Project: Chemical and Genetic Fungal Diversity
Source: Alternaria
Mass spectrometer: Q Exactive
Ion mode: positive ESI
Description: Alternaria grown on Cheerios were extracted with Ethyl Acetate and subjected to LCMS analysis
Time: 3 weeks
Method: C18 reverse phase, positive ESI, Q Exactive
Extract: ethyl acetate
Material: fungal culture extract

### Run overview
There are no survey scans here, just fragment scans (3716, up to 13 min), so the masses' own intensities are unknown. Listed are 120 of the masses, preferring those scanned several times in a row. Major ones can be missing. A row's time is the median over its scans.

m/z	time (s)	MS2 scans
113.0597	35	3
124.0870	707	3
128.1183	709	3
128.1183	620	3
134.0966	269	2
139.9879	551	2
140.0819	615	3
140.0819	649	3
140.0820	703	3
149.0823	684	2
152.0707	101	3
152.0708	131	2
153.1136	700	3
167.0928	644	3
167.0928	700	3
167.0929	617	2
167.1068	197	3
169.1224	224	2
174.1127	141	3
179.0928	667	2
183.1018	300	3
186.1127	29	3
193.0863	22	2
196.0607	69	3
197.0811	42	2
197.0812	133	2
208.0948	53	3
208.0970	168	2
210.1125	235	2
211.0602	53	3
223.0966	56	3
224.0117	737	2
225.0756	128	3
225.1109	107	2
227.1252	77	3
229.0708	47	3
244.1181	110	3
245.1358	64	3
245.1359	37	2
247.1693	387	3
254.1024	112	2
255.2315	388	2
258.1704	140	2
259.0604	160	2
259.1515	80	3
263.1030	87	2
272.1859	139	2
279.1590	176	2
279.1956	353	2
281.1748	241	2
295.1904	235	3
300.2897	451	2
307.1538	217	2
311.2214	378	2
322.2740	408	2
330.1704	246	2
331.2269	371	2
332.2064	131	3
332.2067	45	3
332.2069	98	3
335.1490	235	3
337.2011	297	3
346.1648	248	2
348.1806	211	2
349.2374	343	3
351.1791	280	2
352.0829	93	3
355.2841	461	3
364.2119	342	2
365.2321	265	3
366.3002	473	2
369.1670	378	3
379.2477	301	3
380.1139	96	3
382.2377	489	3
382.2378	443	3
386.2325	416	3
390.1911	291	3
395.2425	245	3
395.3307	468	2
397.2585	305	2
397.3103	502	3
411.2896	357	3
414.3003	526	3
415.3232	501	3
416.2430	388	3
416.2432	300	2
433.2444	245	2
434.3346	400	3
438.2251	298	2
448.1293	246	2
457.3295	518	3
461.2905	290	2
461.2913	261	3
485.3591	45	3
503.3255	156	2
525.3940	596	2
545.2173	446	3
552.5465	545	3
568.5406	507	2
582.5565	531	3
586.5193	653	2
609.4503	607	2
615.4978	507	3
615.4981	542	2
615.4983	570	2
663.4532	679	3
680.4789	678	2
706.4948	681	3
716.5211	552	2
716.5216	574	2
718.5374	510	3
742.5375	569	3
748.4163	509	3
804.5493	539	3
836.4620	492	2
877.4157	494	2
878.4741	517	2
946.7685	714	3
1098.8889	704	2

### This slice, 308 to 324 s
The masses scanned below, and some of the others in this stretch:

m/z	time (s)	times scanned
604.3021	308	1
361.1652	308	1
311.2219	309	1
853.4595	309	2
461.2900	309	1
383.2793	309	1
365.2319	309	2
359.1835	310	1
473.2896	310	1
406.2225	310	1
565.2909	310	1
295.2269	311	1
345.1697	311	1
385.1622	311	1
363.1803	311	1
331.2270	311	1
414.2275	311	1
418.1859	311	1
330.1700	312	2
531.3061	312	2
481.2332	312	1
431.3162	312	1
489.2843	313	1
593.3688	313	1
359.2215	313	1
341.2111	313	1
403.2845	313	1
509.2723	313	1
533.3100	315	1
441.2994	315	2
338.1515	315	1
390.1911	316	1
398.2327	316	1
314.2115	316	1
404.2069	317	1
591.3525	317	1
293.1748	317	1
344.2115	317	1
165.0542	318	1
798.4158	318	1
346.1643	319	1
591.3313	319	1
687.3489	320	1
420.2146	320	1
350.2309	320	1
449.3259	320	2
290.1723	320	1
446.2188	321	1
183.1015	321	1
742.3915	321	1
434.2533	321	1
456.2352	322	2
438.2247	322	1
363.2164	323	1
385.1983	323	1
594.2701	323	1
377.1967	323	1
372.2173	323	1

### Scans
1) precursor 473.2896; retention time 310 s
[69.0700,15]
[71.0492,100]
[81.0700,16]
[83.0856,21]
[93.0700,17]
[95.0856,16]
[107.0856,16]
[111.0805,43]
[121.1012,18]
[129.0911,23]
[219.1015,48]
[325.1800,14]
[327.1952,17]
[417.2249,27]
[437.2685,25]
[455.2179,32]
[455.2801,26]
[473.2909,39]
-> Ion formula C28H41O6+; adduct and structure open.
Fragment ions: 69.0700 C5H9+; 71.0492 C4H7O+; 81.0700 C6H9+; 83.0856 C6H11+; 93.0700 C7H9+; 95.0856 C7H11+; 107.0856 C8H11+; 111.0805 C7H11O+; 129.0911 C7H13O2+; 219.1015 C13H15O3+; 325.1800 C21H25O3+; 327.1952 C21H27O3+; 437.2685 C28H37O4+ (2 H2O lost); 455.2801 C28H39O5+ (H2O lost); 473.2909 C28H41O6+ (precursor)

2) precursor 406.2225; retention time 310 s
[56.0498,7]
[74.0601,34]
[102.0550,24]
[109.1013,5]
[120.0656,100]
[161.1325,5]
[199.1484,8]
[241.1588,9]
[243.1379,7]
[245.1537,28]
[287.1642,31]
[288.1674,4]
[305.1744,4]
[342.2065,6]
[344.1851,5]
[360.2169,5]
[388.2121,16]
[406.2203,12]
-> Ion C22H32NO6+, likely [M+H]+ of C22H31NO6; structure open.
Fragment ions: 56.0498 C3H6N+; 74.0601 C3H8NO+; 102.0550 C4H8NO2+; 109.1013 C8H13+; 120.0656 C4H10NO3+; 161.1325 C12H17+; 199.1484 C15H19+; 241.1588 C17H21O+; 243.1379 C16H19O2+; 245.1537 C16H21O2+; 287.1642 C18H23O3+; 342.2065 C21H28NO3+ (CH2O2 + H2O lost); 344.1851 C20H26NO4+ (C2H6O2 lost); 360.2169 C21H30NO4+ (CH2O2 lost); 388.2121 C22H30NO5+ (H2O lost); 406.2203 C22H32NO6+ (precursor)

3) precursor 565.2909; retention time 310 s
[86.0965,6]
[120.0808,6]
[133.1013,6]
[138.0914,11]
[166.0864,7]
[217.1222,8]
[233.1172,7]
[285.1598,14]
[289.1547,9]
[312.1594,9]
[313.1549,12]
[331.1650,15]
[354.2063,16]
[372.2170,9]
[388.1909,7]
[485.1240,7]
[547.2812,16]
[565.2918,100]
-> Ion C32H41N2O7+, likely [M+H]+ of C32H40N2O7; structure open.
Structure candidates for C32H40N2O7 [M+H]+, most likely first: C=C1CC2CC=CC(=O)OC3C(C)C(CC=Cc4nc(co4)C4OCCC(CC(C1)O2)O4)OC(C(C)=CC#N)C3C 0.10; other 0.90
Fragment ions: 86.0965 C5H12N+; 120.0808 C8H10N+; 138.0914 C8H12NO+; 166.0864 C9H12NO2+; 217.1222 C14H17O2+; 233.1172 C14H17O3+; 285.1598 C17H21N2O2+; 289.1547 C16H21N2O3+; 312.1594 C19H22NO3+; 313.1549 C18H21N2O3+; 331.1650 C18H23N2O4+; 354.2063 C22H28NO3+; 372.2170 C22H30NO4+; 388.1909 C25H26NO3+; 547.2812 C32H39N2O6+ (H2O lost); 565.2918 C32H41N2O7+ (precursor)

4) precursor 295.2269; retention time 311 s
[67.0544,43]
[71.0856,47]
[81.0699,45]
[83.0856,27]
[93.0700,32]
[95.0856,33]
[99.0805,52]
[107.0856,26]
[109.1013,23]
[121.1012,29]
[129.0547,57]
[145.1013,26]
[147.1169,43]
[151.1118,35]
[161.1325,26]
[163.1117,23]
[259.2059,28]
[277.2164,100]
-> A weak lead: FA 18:3;O, C18H30O3, [M+H]+.
Fragment ions: 67.0544 C5H7+; 71.0856 C5H11+; 81.0699 C6H9+; 83.0856 C6H11+; 93.0700 C7H9+; 95.0856 C7H11+; 99.0805 C6H11O+; 107.0856 C8H11+; 109.1013 C8H13+; 129.0547 C6H9O3+; 145.1013 C11H13+; 151.1118 C10H15O+; 161.1325 C12H17+; 163.1117 C11H15O+; 259.2059 C18H27O+ (2 H2O lost); 277.2164 C18H29O2+ (H2O lost)

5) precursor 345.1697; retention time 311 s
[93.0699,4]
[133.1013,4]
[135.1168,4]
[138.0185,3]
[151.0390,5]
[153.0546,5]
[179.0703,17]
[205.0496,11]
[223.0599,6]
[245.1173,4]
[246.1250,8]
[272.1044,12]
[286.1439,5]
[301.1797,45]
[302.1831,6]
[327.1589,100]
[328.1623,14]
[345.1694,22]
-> Ion formula C20H25O5+; adduct and structure open.
Fragment ions: 93.0699 C7H9+; 151.0390 C8H7O3+; 153.0546 C8H9O3+; 179.0703 C10H11O3+; 205.0496 C11H9O4+; 223.0599 C11H11O5+; 272.1044 C16H16O4+•; 301.1797 C19H25O3+ (CO2 lost); 327.1589 C20H23O4+ (H2O lost); 345.1694 C20H25O5+ (precursor)

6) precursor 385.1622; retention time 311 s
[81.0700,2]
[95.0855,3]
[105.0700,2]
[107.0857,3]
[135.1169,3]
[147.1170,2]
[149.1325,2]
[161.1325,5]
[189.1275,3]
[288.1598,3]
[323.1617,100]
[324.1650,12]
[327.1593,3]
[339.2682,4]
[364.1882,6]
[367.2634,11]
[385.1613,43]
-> Ion C20H26NaO6+, likely [M+Na]+ of C20H26O6; structure open.
Fragment ions: 161.1325 C12H17+; 323.1617 C19H24NaO3+ (CH2O3 lost); 385.1613 C20H26NaO6+ (precursor)

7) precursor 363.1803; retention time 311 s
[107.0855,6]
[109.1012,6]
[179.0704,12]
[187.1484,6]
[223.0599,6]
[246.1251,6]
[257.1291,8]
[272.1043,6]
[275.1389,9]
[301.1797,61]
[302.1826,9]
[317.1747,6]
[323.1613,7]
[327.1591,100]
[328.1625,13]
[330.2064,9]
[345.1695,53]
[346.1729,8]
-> Appears at about the same time as scan 6, and together they fit one molecule, C20H26O6, as [M+Na]+ there and [M+H]+ here. So this ion is probably C20H27O6+.
Fragment ions: 107.0855 C8H11+; 109.1012 C8H13+; 179.0704 C10H11O3+; 187.1484 C14H19+; 223.0599 C11H11O5+; 301.1797 C19H25O3+ (CH2O3 lost); 317.1747 C19H25O4+ (CH2O2 lost); 327.1591 C20H23O4+ (2 H2O lost); 345.1695 C20H25O5+ (H2O lost)

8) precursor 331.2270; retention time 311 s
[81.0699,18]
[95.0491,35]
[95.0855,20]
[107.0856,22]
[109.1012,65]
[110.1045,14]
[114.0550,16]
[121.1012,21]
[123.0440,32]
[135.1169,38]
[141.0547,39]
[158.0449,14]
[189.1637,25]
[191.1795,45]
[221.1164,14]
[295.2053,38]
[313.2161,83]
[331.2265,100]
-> Ion formula C21H31O3+; adduct and structure open.
Fragment ions: 81.0699 C6H9+; 95.0491 C6H7O+; 95.0855 C7H11+; 107.0856 C8H11+; 109.1012 C8H13+; 123.0440 C7H7O2+; 135.1169 C10H15+; 141.0547 C7H9O3+; 189.1637 C14H21+; 191.1795 C14H23+; 221.1164 C13H17O3+; 295.2053 C21H27O+ (2 H2O lost); 313.2161 C21H29O2+ (H2O lost); 331.2265 C21H31O3+ (precursor)

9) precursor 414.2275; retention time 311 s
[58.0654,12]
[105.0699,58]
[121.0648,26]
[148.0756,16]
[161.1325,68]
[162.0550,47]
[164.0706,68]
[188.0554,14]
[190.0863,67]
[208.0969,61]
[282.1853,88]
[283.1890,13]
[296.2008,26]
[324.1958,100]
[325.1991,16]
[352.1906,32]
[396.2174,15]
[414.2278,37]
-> Ion formula C24H32NO5+; adduct and structure open.
Fragment ions: 58.0654 C3H8N+; 105.0699 C8H9+; 121.0648 C8H9O+; 148.0756 C9H10NO+; 161.1325 C12H17+; 162.0550 C9H8NO2+; 164.0706 C9H10NO2+; 188.0554 C7H10NO5+; 190.0863 C11H12NO2+; 208.0969 C11H14NO3+; 282.1853 C19H24NO+; 296.2008 C20H26NO+; 324.1958 C21H26NO2+ (C3H6O3 lost); 352.1906 C22H26NO3+ (C2H6O2 lost); 396.2174 C24H30NO4+ (H2O lost); 414.2278 C24H32NO5+ (precursor)

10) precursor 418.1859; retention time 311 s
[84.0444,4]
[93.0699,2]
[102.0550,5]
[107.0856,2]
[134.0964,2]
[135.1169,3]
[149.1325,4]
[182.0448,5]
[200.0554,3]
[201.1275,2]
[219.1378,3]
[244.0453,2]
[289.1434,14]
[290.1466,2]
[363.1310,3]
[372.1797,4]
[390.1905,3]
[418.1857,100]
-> Ion formula C22H28NO7+; adduct and structure open.
Fragment ions: 84.0444 C4H6NO+; 93.0699 C7H9+; 102.0550 C4H8NO2+; 107.0856 C8H11+; 134.0964 C9H12N+; 135.1169 C10H15+; 149.1325 C11H17+; 182.0448 C8H8NO4+; 200.0554 C8H10NO5+; 201.1275 C14H17O+; 219.1378 C14H19O2+; 244.0453 C9H10NO7+; 289.1434 C17H21O4+; 363.1310 C18H21NO7+•; 372.1797 C21H26NO5+ (CH2O2 lost); 390.1905 C21H28NO6+ (CO lost); 418.1857 C22H28NO7+ (precursor)

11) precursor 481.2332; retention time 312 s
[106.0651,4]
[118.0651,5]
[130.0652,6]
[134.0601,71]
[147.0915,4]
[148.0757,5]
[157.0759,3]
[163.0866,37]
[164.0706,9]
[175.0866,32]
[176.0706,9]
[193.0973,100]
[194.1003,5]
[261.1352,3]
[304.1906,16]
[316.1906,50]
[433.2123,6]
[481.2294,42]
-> Ion formula C27H33N2O6+; adduct and structure open.
Fragment ions: 118.0651 C8H8N+; 130.0652 C9H8N+; 134.0601 C8H8NO+; 148.0757 C9H10NO+; 163.0866 C9H11N2O+; 164.0706 C9H10NO2+; 175.0866 C10H11N2O+; 176.0706 C10H10NO2+; 193.0973 C10H13N2O2+; 304.1906 C18H26NO3+; 316.1906 C19H26NO3+; 433.2123 C26H29N2O4+ (CH4O2 lost); 481.2294 C27H33N2O6+ (precursor)

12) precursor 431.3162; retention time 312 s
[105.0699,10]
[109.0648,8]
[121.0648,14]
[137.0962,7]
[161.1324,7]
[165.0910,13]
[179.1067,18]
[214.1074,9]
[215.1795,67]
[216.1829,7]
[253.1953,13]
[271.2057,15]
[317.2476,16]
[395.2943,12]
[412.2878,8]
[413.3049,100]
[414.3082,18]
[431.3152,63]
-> Ion formula C27H43O4+; adduct and structure open.
Fragment ions: 105.0699 C8H9+; 109.0648 C7H9O+; 121.0648 C8H9O+; 137.0962 C9H13O+; 161.1324 C12H17+; 165.0910 C10H13O2+; 179.1067 C11H15O2+; 215.1795 C16H23+; 253.1953 C19H25+; 271.2057 C19H27O+; 317.2476 C21H33O2+; 395.2943 C27H39O2+ (2 H2O lost); 413.3049 C27H41O3+ (H2O lost); 431.3152 C27H43O4+ (precursor)

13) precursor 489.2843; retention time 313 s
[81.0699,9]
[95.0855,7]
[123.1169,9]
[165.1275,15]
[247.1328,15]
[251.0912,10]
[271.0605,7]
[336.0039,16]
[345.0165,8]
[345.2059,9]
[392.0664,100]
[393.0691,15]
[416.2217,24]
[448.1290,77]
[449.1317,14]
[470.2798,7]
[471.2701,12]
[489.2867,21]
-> Ion formula C28H41O7+; adduct and structure open. A better scan would help confirm this. Some main peaks are unassigned, so the spectrum may be mixed.

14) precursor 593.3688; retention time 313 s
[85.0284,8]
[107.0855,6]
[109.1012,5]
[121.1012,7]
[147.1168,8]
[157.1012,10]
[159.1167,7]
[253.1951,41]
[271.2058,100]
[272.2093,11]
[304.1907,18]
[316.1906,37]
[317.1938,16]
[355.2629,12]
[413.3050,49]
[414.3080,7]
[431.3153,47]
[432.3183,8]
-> Ion C33H53O9+, likely [M+H]+ of C33H52O9; structure open. Class: Steroids and steroid derivatives. A better scan would help confirm this.
Fragment ions: 85.0284 C4H5O2+; 107.0855 C8H11+; 109.1012 C8H13+; 157.1012 C12H13+; 159.1167 C12H15+; 253.1951 C19H25+; 271.2058 C19H27O+; 355.2629 C24H35O2+; 413.3050 C27H41O3+; 431.3153 C27H43O4+

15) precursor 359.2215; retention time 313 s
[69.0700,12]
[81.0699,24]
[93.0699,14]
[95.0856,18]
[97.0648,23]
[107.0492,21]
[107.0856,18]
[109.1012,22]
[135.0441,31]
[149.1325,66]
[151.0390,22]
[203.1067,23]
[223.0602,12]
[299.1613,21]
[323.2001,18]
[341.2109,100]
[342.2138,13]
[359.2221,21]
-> Ion formula C22H31O4+; adduct and structure open.
Fragment ions: 69.0700 C5H9+; 81.0699 C6H9+; 93.0699 C7H9+; 95.0856 C7H11+; 97.0648 C6H9O+; 107.0492 C7H7O+; 107.0856 C8H11+; 109.1012 C8H13+; 135.0441 C8H7O2+; 149.1325 C11H17+; 151.0390 C8H7O3+; 203.1067 C13H15O2+; 323.2001 C22H27O2+ (2 H2O lost); 341.2109 C22H29O3+ (H2O lost); 359.2221 C22H31O4+ (precursor)

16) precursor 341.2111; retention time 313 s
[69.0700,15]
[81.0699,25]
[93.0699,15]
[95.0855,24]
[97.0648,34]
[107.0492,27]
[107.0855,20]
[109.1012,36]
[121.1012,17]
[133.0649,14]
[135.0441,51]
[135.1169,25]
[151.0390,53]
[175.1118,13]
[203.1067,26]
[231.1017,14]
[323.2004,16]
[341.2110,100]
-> Ion formula C22H29O3+; adduct and structure open.
Fragment ions: 69.0700 C5H9+; 81.0699 C6H9+; 93.0699 C7H9+; 95.0855 C7H11+; 97.0648 C6H9O+; 107.0492 C7H7O+; 107.0855 C8H11+; 109.1012 C8H13+; 133.0649 C9H9O+; 135.0441 C8H7O2+; 135.1169 C10H15+; 151.0390 C8H7O3+; 175.1118 C12H15O+; 203.1067 C13H15O2+; 231.1017 C14H15O3+; 323.2004 C22H27O2+ (H2O lost); 341.2110 C22H29O3+ (precursor)

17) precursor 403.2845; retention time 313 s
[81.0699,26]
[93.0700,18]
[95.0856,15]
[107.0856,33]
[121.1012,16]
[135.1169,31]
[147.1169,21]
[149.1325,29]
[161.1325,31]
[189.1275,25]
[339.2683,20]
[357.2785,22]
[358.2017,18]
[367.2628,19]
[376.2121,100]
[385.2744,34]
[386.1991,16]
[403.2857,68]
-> Ion formula C25H39O4+; adduct and structure open.
Fragment ions: 81.0699 C6H9+; 93.0700 C7H9+; 95.0856 C7H11+; 107.0856 C8H11+; 135.1169 C10H15+; 149.1325 C11H17+; 161.1325 C12H17+; 189.1275 C13H17O+; 339.2683 C24H35O+ (CH2O2 + H2O lost); 357.2785 C24H37O2+ (CH2O2 lost); 367.2628 C25H35O2+ (2 H2O lost); 385.2744 C25H37O3+ (H2O lost); 403.2857 C25H39O4+ (precursor)

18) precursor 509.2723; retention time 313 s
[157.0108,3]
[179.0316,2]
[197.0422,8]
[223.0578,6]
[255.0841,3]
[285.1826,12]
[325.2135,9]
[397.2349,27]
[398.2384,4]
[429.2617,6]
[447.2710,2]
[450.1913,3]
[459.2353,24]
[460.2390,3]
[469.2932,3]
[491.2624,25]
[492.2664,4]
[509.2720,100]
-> Ion C25H42NaO9+, likely [M+Na]+ of C25H42O9; structure open.
Fragment ions: 157.0108 C4H6NaO5+; 179.0316 C7H8NaO4+; 197.0422 C7H10NaO5+; 223.0578 C9H12NaO5+; 255.0841 C10H16NaO6+; 285.1826 C17H26NaO2+; 325.2135 C20H30NaO2+; 429.2617 C24H38NaO5+ (CH4O4 lost); 447.2710 C24H40NaO6+ (CH2O3 lost); 491.2624 C25H40NaO8+ (H2O lost); 509.2720 C25H42NaO9+ (precursor)

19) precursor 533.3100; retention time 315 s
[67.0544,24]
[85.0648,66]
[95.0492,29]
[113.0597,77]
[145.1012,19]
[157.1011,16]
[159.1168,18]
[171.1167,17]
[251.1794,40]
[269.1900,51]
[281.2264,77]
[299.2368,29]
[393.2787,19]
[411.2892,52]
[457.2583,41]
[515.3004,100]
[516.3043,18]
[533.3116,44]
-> Ion formula C30H45O8+; adduct and structure open.
Fragment ions: 67.0544 C5H7+; 85.0648 C5H9O+; 95.0492 C6H7O+; 113.0597 C6H9O2+; 145.1012 C11H13+; 157.1011 C12H13+; 159.1168 C12H15+; 171.1167 C13H15+; 251.1794 C19H23+; 269.1900 C19H25O+; 281.2264 C21H29+; 299.2368 C21H31O+; 393.2787 C27H37O2+; 411.2892 C27H39O3+; 457.2583 C27H37O6+ (C3H8O2 lost); 515.3004 C30H43O7+ (H2O lost); 533.3116 C30H45O8+ (precursor)

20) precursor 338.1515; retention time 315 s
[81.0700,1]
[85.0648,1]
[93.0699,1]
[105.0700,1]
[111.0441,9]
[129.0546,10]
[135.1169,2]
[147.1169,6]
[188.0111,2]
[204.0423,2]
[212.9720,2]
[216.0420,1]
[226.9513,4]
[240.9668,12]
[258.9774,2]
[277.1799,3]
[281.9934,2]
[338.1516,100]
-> Small ions: 135.1169 C10H15+, 129.0546 C6H9O3+, 111.0441 C6H7O2+, 105.0700 C8H9+, 93.0699 C7H9+, 85.0648 C5H9O+, 81.0700 C6H9+.

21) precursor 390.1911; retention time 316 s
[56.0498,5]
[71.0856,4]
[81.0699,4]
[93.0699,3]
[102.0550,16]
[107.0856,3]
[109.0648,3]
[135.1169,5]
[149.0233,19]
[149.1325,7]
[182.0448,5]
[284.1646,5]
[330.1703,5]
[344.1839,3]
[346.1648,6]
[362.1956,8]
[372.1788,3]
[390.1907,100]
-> Ion C21H28NO6+, likely [M+H]+ of C21H27NO6; structure open.
Fragment ions: 56.0498 C3H6N+; 71.0856 C5H11+; 81.0699 C6H9+; 93.0699 C7H9+; 102.0550 C4H8NO2+; 107.0856 C8H11+; 109.0648 C7H9O+; 135.1169 C10H15+; 149.0233 C8H5O3+; 149.1325 C11H17+; 182.0448 C8H8NO4+; 284.1646 C18H22NO2+; 330.1703 C19H24NO4+ (C2H4O2 lost); 346.1648 C19H24NO5+ (C2H4O lost); 362.1956 C20H28NO5+ (CO lost); 390.1907 C21H28NO6+ (precursor)

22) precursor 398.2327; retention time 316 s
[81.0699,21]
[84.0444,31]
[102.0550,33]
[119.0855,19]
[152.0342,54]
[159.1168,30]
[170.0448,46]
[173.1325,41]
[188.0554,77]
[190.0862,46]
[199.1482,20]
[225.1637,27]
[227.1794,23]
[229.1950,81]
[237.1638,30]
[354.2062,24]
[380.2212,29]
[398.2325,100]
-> Ion C24H32NO4+, likely [M+H]+ of C24H31NO4; structure open. Class: Pyrrolines.
Structure candidates for C24H31NO4 [M+H]+, most likely first: Altercrasin E, CC=CC1C=C2C=CC3CC(C)CCC3C2(C)C(=O)C12C(=O)NC(C(C)O)C2=O 0.15; CC=CC=CC1C=CC2CC(C)C=CC2C1(C)C(O)=C1C(=O)NC(C(C)O)C1=O (in silico) 0.10; other 0.75
Fragment ions: 81.0699 C6H9+; 84.0444 C4H6NO+; 102.0550 C4H8NO2+; 119.0855 C9H11+; 152.0342 C7H6NO3+; 159.1168 C12H15+; 170.0448 C7H8NO4+; 173.1325 C13H17+; 190.0862 C11H12NO2+; 199.1482 C15H19+; 225.1637 C17H21+; 227.1794 C17H23+; 229.1950 C17H25+; 237.1638 C18H21+; 354.2062 C22H28NO3+ (C2H4O lost); 380.2212 C24H30NO3+ (H2O lost); 398.2325 C24H32NO4+ (precursor)

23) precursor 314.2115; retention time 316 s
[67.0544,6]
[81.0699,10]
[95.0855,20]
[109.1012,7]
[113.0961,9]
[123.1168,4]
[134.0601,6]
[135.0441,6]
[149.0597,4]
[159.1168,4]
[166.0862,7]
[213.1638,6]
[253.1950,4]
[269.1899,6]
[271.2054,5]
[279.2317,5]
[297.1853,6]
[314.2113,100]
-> Ion formula C20H28NO2+; adduct and structure open.
Fragment ions: 67.0544 C5H7+; 81.0699 C6H9+; 95.0855 C7H11+; 109.1012 C8H13+; 113.0961 C7H13O+; 123.1168 C9H15+; 134.0601 C8H8NO+; 135.0441 C8H7O2+; 149.0597 C9H9O2+; 159.1168 C12H15+; 166.0862 C9H12NO2+; 213.1638 C16H21+; 253.1950 C19H25+ (CH3NO2 lost); 269.1899 C19H25O+ (CH3NO lost); 271.2054 C19H27O+ (HNCO lost); 297.1853 C20H25O2+ (NH3 lost); 314.2113 C20H28NO2+ (precursor)

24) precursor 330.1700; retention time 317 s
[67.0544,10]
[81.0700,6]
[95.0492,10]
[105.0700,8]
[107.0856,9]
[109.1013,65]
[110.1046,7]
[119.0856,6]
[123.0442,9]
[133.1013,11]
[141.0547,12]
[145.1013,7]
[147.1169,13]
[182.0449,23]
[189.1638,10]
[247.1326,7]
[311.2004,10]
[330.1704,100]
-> Ion formula C19H24NO4+; adduct and structure open.
Fragment ions: 67.0544 C5H7+; 81.0700 C6H9+; 95.0492 C6H7O+; 105.0700 C8H9+; 107.0856 C8H11+; 109.1013 C8H13+; 119.0856 C9H11+; 123.0442 C7H7O2+; 141.0547 C7H9O3+; 145.1013 C11H13+; 182.0449 C8H8NO4+; 189.1638 C14H21+; 247.1326 C15H19O3+ (C4H5NO lost); 330.1704 C19H24NO4+ (precursor)

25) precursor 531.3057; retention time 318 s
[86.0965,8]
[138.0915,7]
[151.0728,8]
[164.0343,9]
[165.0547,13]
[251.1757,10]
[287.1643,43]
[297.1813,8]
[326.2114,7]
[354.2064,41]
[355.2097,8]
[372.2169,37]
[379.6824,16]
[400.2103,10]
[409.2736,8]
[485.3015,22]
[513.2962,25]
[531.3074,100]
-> Tentative composition C29H43N2O7+.
Fragment ions: 86.0965 C5H12N+; 138.0915 C8H12NO+; 164.0343 C8H6NO3+; 165.0547 C9H9O3+; 251.1757 C14H23N2O2+; 287.1643 C18H23O3+; 297.1813 C15H25N2O4+; 326.2114 C21H28NO2+; 354.2064 C22H28NO3+; 372.2169 C22H30NO4+; 409.2736 C27H37O3+; 485.3015 C28H41N2O5+ (CH2O2 lost); 513.2962 C29H41N2O6+ (H2O lost); 531.3074 C29H43N2O7+ (precursor)

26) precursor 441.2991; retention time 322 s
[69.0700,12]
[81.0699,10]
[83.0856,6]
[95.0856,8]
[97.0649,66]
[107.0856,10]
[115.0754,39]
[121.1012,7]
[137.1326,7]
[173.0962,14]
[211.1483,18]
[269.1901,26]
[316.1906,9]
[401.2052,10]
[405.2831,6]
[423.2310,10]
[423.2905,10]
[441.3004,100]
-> Ion formula C28H41O4+; adduct and structure open.
Fragment ions: 69.0700 C5H9+; 81.0699 C6H9+; 83.0856 C6H11+; 95.0856 C7H11+; 97.0649 C6H9O+; 107.0856 C8H11+; 115.0754 C6H11O2+; 137.1326 C10H17+; 173.0962 C12H13O+; 211.1483 C16H19+; 269.1901 C19H25O+; 423.2905 C28H39O3+ (H2O lost); 441.3004 C28H41O4+ (precursor)

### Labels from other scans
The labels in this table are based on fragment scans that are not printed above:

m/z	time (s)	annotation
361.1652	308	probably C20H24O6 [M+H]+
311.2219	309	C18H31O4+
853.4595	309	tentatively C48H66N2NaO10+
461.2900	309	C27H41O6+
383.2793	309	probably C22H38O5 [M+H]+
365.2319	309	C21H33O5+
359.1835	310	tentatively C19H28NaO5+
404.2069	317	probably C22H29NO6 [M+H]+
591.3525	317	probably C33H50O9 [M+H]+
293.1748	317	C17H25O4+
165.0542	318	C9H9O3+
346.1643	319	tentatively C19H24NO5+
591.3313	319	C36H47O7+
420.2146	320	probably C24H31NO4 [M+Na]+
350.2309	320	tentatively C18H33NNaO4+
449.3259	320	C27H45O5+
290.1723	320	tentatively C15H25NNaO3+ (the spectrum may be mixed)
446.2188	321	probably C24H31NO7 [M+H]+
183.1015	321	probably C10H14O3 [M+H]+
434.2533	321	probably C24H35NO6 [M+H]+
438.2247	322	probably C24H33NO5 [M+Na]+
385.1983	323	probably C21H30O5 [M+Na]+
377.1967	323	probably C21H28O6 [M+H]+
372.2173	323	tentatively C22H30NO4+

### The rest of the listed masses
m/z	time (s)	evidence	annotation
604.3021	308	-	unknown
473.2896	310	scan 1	C28H41O6+
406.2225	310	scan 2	probably C22H31NO6 [M+H]+
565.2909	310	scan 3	probably C32H40N2O7 [M+H]+
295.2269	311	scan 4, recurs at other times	tentatively FA 18:3;O, C18H30O3 [M+H]+ (perhaps background, or a peak's tail)
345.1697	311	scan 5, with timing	probably [M+H-H2O]+ of the molecule that gives 363.1803 (C20H26O6)
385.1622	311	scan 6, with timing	probably [M+Na]+ of the molecule that gives 363.1803 (C20H26O6)
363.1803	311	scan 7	probably C20H26O6 [M+H]+
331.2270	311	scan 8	C21H31O3+
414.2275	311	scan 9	C24H32NO5+
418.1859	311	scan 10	C22H28NO7+
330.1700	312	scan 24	C19H24NO4+
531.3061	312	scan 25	tentatively C29H43N2O7+
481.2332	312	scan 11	C27H33N2O6+
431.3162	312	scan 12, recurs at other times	C27H43O4+ (perhaps background, or a peak's tail)
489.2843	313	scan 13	probably C28H41O7+ (the spectrum may be mixed)
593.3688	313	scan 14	probably C33H52O9 [M+H]+
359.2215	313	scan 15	C22H31O4+
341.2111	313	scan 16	C22H29O3+
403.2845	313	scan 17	C25H39O4+
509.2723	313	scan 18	probably C25H42O9 [M+Na]+
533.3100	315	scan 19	C30H45O8+
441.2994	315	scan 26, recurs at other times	C28H41O4+ (perhaps background, or a peak's tail)
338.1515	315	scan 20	unknown
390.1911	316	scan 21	probably C21H27NO6 [M+H]+
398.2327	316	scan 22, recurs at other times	probably C24H31NO4 [M+H]+ (perhaps background, or a peak's tail)
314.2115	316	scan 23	C20H28NO2+
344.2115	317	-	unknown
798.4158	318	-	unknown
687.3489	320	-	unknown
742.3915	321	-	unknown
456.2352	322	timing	probably [M+Na]+ of the molecule that gives 434.2533 (C24H35NO6)
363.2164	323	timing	probably [M+H]+ of the molecule that gives 385.1983 (C21H30O5)
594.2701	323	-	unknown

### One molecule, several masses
- At 311 s, 3 masses probably come from one molecule, C20H26O6: 363.1803 [M+H]+, 385.1622 [M+Na]+ and 345.1697 [M+H-H2O]+.
- At 321 s, 2 masses probably come from one molecule, C24H35NO6: 434.2533 [M+H]+ and 456.2352 [M+Na]+.
- At 323 s, 2 masses probably come from one molecule, C21H30O5: 385.1983 [M+Na]+ and 363.2164 [M+H]+.